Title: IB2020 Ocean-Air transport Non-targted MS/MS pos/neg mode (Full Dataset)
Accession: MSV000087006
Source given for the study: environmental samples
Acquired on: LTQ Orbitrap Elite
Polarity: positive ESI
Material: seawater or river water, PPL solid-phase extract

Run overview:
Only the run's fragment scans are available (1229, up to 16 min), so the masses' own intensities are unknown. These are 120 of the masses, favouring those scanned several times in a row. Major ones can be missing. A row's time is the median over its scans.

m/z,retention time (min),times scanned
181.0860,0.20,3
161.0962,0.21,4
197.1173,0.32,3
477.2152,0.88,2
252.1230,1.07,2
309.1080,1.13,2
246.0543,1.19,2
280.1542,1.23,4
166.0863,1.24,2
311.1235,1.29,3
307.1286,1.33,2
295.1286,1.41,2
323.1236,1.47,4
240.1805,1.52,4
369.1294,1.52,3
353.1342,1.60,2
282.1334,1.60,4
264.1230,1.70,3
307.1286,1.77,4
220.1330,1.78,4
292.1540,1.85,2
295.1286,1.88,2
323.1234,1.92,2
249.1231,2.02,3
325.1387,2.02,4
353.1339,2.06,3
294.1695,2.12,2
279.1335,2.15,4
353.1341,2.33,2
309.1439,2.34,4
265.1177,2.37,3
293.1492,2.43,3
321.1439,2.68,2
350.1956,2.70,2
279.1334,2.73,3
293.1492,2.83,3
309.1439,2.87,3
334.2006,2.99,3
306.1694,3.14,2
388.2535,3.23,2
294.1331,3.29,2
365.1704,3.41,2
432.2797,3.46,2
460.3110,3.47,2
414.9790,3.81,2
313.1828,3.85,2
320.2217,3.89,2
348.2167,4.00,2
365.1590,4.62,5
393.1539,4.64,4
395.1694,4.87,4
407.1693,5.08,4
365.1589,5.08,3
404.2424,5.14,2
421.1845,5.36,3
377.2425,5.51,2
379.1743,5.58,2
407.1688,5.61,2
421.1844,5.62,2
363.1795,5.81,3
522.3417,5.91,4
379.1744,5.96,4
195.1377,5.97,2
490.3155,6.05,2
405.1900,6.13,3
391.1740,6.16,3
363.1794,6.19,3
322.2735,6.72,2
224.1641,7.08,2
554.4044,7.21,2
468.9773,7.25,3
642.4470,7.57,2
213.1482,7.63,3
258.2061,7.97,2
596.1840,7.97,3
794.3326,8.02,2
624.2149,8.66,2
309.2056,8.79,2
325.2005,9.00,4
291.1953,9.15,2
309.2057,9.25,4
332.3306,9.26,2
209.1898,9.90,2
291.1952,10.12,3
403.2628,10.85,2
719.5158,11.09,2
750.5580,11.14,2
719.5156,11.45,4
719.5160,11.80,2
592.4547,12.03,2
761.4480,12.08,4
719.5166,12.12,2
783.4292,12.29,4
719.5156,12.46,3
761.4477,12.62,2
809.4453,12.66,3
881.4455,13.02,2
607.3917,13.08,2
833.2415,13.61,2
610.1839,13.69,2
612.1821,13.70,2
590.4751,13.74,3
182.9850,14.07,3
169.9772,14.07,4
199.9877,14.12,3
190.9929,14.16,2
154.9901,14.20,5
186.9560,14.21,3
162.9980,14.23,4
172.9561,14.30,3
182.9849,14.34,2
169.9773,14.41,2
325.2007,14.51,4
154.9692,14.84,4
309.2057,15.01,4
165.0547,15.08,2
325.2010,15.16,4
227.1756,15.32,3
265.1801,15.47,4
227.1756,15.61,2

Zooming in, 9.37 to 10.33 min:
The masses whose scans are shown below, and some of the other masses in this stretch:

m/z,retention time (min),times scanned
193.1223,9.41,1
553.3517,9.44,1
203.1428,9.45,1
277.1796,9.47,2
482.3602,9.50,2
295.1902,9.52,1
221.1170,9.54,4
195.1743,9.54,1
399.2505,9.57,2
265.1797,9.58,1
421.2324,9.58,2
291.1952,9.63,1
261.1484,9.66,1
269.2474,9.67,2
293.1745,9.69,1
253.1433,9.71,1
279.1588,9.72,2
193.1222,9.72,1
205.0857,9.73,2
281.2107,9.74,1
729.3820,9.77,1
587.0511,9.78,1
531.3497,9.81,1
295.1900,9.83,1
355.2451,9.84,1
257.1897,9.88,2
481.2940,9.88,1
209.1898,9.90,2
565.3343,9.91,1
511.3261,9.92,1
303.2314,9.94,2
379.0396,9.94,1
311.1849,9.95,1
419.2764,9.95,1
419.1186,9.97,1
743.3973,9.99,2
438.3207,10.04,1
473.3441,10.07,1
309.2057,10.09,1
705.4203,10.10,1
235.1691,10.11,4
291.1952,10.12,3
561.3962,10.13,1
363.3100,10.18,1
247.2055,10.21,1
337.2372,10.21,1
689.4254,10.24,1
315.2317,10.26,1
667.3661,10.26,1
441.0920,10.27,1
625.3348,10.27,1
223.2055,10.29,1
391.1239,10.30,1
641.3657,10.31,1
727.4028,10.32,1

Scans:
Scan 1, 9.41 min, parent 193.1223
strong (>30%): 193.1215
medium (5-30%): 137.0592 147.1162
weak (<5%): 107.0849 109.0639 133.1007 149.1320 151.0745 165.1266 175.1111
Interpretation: Ion formula C12H17O2+; adduct and structure open. Confidence 1.00.

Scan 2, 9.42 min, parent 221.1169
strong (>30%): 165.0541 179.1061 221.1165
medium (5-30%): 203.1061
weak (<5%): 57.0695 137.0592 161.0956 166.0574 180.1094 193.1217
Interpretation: Ion formula C13H17O3+; adduct and structure open. Confidence 1.00.

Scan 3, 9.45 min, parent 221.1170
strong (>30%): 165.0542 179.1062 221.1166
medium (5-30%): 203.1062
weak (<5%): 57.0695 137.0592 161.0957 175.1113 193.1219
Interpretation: Ion formula C13H17O3+; adduct and structure open. Confidence 1.00.

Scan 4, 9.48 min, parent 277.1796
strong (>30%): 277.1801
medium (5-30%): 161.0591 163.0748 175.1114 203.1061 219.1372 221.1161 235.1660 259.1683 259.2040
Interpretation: Ion formula C17H25O3+; adduct and structure open. Confidence 1.00.

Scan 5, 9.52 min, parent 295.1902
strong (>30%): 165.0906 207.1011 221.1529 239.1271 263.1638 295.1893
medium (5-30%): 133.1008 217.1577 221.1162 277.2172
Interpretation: C17H27O4+; most likely C17H26O4 as [M+H]+. No structure assigned. Confidence 0.90.

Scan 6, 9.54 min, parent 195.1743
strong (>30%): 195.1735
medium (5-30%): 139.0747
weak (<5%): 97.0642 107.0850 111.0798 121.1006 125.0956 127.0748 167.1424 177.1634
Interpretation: C13H23O+; most likely C13H22O as [M+H]+. No structure assigned.

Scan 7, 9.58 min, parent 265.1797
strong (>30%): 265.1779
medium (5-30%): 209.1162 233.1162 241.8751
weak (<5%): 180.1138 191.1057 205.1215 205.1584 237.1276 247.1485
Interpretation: C16H25O3+; most likely C16H24O3 as [M+H]+. No structure assigned. Confidence 0.81.

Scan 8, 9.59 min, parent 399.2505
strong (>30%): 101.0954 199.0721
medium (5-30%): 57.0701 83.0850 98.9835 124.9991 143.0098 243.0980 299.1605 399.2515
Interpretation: Tri(butoxyethyl)phosphate, C18H39O7P, [M+H]+, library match (level 2). SMILES CCCCOCCOP(=O)(OCCOCCCC)OCCOCCCC

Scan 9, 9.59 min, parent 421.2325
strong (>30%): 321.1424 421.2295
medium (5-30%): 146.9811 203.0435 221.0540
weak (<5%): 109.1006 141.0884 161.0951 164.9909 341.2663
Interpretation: Comes out with scan 8, and together they fit one molecule, C18H39O7P, as [M+H]+ there and [M+Na]+ here. The ion is then C18H39NaO7P+.

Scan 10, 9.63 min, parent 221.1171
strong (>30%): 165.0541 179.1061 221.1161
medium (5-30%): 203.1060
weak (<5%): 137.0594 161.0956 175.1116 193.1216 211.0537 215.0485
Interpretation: Ion formula C13H17O3+; adduct and structure open. Confidence 1.00.

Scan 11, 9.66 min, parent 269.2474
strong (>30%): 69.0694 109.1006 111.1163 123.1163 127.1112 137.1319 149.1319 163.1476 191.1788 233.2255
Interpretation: C17H33O2+; most likely C17H32O2 as [M+H]+. No structure assigned. Confidence 0.86.
Ranked candidates for C17H32O2 [M+H]+:
  CC(O)CC1C(C)(O)CCC2C(C)(C)CCCC21C 0.16
  not listed 0.84

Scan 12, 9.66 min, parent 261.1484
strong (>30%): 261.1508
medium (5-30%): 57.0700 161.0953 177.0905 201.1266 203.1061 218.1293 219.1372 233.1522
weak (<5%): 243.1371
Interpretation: Ion formula C16H21O3+; adduct and structure open. Confidence 1.00.

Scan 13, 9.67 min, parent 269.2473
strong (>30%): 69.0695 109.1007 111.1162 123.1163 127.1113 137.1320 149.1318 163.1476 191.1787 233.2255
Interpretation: C17H33O2+; most likely C17H32O2 as [M+H]+. No structure assigned. Confidence 0.80.
Ranked candidates for C17H32O2 [M+H]+:
  CC(O)CC1C(C)(O)CCC2C(C)(C)CCCC21C 0.12
  CC1CC(C)(C)C2CCC(C)(O)C(CCO)C2(C)C1 0.03
  not listed 0.85

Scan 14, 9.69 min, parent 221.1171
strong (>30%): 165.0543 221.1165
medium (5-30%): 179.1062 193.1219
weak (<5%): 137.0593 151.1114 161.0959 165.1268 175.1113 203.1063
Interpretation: Ion formula C13H17O3+; adduct and structure open. Confidence 1.00.

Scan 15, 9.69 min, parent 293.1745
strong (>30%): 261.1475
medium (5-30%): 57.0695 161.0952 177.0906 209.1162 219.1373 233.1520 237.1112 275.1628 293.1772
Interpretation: C17H25O4+; most likely C17H24O4 as [M+H]+. No structure assigned. Confidence 0.76.

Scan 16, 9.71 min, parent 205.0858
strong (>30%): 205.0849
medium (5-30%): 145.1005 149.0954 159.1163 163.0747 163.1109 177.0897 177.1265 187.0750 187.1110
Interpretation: Ion formula C12H13O3+; adduct and structure open. Confidence 0.99.

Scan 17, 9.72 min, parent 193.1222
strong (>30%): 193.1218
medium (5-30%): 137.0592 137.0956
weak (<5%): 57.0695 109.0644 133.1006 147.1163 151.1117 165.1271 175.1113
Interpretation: Ion formula C12H17O2+; adduct and structure open. Confidence 1.00.

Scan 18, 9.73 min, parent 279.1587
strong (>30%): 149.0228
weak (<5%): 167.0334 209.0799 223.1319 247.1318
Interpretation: C16H23O4+; most likely C16H22O4 as [M+H]+. No structure assigned. Confidence 0.86. Class: Benzene and substituted derivatives.

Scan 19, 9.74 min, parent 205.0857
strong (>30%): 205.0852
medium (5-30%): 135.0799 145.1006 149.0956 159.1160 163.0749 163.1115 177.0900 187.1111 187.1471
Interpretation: Ion formula C12H13O3+; adduct and structure open. Confidence 0.99.

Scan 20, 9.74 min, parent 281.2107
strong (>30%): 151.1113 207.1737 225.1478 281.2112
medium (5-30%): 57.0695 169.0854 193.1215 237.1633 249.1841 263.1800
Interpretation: C17H29O3+; most likely C17H28O3 as [M+H]+. No structure assigned. Confidence 0.96.

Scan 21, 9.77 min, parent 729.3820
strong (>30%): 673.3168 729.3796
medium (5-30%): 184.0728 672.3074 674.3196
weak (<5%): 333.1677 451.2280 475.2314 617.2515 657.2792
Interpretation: Best ion formula, uncertain: C38H58NaO12+. Confidence 0.66.

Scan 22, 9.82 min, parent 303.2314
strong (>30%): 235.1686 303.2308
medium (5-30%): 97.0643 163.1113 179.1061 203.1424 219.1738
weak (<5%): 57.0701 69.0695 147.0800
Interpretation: Ion formula C20H31O2+; adduct and structure open. Confidence 1.00.

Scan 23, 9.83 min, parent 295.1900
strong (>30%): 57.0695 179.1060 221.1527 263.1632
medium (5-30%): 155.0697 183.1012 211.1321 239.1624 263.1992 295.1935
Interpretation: C17H27O4+; most likely C17H26O4 as [M+H]+. No structure assigned. Confidence 0.96.

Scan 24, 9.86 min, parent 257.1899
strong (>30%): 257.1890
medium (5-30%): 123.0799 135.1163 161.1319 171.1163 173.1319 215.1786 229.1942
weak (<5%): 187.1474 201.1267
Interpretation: Ion formula C18H25O+; adduct and structure open. Confidence 1.00.

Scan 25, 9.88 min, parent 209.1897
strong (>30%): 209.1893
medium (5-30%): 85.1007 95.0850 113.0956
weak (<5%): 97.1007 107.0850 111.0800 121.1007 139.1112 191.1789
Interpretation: Ion formula C14H25O+; adduct and structure open. Confidence 1.00.

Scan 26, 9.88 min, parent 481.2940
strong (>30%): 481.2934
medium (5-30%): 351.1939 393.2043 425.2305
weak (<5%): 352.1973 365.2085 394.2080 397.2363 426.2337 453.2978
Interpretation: Ion formula C30H41O5+; adduct and structure open. Confidence 0.94.

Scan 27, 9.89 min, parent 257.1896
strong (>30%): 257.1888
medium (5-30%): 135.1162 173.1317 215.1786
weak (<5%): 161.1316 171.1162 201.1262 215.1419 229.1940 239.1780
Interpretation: Ion formula C18H25O+; adduct and structure open. Confidence 1.00.

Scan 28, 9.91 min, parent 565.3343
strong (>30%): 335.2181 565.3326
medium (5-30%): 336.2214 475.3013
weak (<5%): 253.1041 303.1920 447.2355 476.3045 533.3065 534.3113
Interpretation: C29H50NaO9+; most likely C29H50O9 as [M+Na]+. No structure assigned. Confidence 0.98.

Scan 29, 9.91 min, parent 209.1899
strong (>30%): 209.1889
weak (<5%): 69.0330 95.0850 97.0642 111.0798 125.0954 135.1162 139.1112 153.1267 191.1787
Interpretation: Ion formula C14H25O+; adduct and structure open. Confidence 1.00.

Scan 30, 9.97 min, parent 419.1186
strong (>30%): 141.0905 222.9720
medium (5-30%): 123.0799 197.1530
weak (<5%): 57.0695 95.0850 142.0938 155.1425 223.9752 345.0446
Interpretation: Precursor ion composition C17H23O12+; no structure assigned.

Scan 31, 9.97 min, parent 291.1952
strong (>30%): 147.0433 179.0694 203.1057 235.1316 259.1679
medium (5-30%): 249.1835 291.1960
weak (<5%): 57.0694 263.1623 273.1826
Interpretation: Ion formula C18H27O3+; adduct and structure open. Confidence 1.00.

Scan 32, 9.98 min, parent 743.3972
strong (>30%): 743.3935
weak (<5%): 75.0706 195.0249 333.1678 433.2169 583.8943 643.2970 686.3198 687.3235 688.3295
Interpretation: Level 4: C39H48F2N10O3 | [M+H]+.

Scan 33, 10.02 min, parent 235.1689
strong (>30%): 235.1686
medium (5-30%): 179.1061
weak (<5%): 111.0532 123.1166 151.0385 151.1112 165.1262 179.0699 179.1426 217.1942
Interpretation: Ion formula C15H23O2+; adduct and structure open. Confidence 0.95.

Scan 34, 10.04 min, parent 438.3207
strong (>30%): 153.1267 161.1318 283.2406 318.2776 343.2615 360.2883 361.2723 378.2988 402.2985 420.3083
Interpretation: Ion formula C25H44NO5+; adduct and structure open. Confidence 0.99.

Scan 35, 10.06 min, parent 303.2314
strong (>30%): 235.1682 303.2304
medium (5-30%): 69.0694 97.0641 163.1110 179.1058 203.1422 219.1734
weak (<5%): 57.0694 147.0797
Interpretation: Ion formula C20H31O2+; adduct and structure open. Confidence 1.00.

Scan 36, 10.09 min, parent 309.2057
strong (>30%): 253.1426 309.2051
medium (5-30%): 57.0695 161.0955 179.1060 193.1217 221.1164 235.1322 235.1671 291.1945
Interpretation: Ion formula C18H29O4+; adduct and structure open. Confidence 0.98.

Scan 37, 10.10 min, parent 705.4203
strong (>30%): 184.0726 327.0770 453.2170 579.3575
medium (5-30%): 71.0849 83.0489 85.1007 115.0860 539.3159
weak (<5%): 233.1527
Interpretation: Fragments with one fitting formula: 115.0860 C5H11N2O+, 85.1007 C6H13+, 83.0489 C5H7O+, 71.0849 C5H11+.

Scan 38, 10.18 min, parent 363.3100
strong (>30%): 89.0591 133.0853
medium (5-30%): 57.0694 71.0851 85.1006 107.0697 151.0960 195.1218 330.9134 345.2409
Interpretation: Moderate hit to 3,6,9,12-Tetraoxatetracosan-1-ol, CCCCCCCCCCCCOCCOCCOCCOCCO; C20H42O5 as [M+H]+. The formula is firmer than the structure. Chain isomers are possible.

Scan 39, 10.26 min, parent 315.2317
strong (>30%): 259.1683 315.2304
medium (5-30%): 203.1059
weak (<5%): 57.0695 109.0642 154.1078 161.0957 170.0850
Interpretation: C21H31O2+; most likely C21H30O2 as [M+H]+. No structure assigned. Confidence 0.84.

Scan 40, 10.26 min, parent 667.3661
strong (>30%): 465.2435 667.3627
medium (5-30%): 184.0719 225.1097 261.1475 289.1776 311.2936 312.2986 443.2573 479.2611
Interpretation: C33H56NaO12+; most likely C33H56O12 as [M+Na]+. No structure assigned. Confidence 0.94. Class: Glycerolipids.
Ranked candidates for C33H56O12 [M+Na]+:
  COC(=O)CCCCCCCC(=O)OCC(COC(=O)CCCCCCCC(=O)OC)OC(=O)CCCCCCCC(=O)OC (in silico) 0.18
  not listed 0.82

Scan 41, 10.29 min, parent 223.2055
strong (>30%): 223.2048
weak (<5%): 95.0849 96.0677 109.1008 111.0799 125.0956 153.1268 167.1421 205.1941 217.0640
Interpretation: C15H27O+; most likely C15H26O as [M+H]+. No structure assigned. Confidence 0.96.

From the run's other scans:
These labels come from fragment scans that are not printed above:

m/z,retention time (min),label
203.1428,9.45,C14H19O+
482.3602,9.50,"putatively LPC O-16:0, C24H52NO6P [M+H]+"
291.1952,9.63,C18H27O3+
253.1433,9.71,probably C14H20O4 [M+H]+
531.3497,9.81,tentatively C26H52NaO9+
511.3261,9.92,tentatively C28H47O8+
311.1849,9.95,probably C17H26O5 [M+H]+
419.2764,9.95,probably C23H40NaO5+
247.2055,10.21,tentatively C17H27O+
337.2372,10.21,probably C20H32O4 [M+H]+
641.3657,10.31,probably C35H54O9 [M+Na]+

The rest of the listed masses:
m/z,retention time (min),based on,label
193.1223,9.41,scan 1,C12H17O2+
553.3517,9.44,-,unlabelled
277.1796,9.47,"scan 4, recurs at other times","C17H25O3+ (perhaps background, or a peak's tail)"
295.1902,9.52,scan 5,probably C17H26O4 [M+H]+
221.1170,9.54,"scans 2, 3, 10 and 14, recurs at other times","C13H17O3+ (perhaps background, or a peak's tail)"
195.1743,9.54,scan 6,probably C13H22O [M+H]+
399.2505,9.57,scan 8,"putatively Tri(butoxyethyl)phosphate, C18H39O7P [M+H]+, usually a lab contaminant"
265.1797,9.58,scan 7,probably C16H24O3 [M+H]+
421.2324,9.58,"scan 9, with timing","probably [M+Na]+ of the molecule that gives 399.2505 (putatively Tri(butoxyethyl)phosphate), usually a lab contaminant"
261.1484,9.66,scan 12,C16H21O3+
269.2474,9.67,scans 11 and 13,probably C17H32O2 [M+H]+
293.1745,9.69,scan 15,probably C17H24O4 [M+H]+
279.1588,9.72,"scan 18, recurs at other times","probably C16H22O4 [M+H]+ (perhaps background, or a peak's tail)"
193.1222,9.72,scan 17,C12H17O2+
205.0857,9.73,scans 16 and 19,C12H13O3+
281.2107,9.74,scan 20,probably C17H28O3 [M+H]+
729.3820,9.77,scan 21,tentatively C38H58NaO12+
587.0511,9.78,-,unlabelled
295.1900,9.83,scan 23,probably C17H26O4 [M+H]+
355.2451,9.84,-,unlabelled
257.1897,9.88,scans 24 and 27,C18H25O+
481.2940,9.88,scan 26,C30H41O5+
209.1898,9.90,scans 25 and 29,C14H25O+
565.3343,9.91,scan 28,probably C29H50O9 [M+Na]+
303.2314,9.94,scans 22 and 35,C20H31O2+
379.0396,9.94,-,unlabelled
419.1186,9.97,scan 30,C17H23O12+
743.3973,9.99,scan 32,probably C39H48F2N10O3 [M+H]+
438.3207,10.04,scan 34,C25H44NO5+
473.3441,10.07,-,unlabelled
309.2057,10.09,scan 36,C18H29O4+
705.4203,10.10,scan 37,unlabelled
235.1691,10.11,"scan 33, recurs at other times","C15H23O2+ (perhaps background, or a peak's tail)"
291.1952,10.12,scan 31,C18H27O3+
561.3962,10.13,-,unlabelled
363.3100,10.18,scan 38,"tentatively 3,6,9,12-Tetraoxatetracosan-1-ol or an isomer, C20H42O5 [M+H]+, usually a lab contaminant"
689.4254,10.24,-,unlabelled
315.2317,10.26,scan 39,probably C21H30O2 [M+H]+
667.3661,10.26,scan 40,probably C33H56O12 [M+Na]+
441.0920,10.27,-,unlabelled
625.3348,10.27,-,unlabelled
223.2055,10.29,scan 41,probably C15H26O [M+H]+
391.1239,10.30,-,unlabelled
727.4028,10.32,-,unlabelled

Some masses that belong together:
- At 9.57 min, 2 masses probably come from one molecule, putatively Tri(butoxyethyl)phosphate (C18H39O7P), usually a lab contaminant: 399.2505 [M+H]+ and 421.2324 [M+Na]+.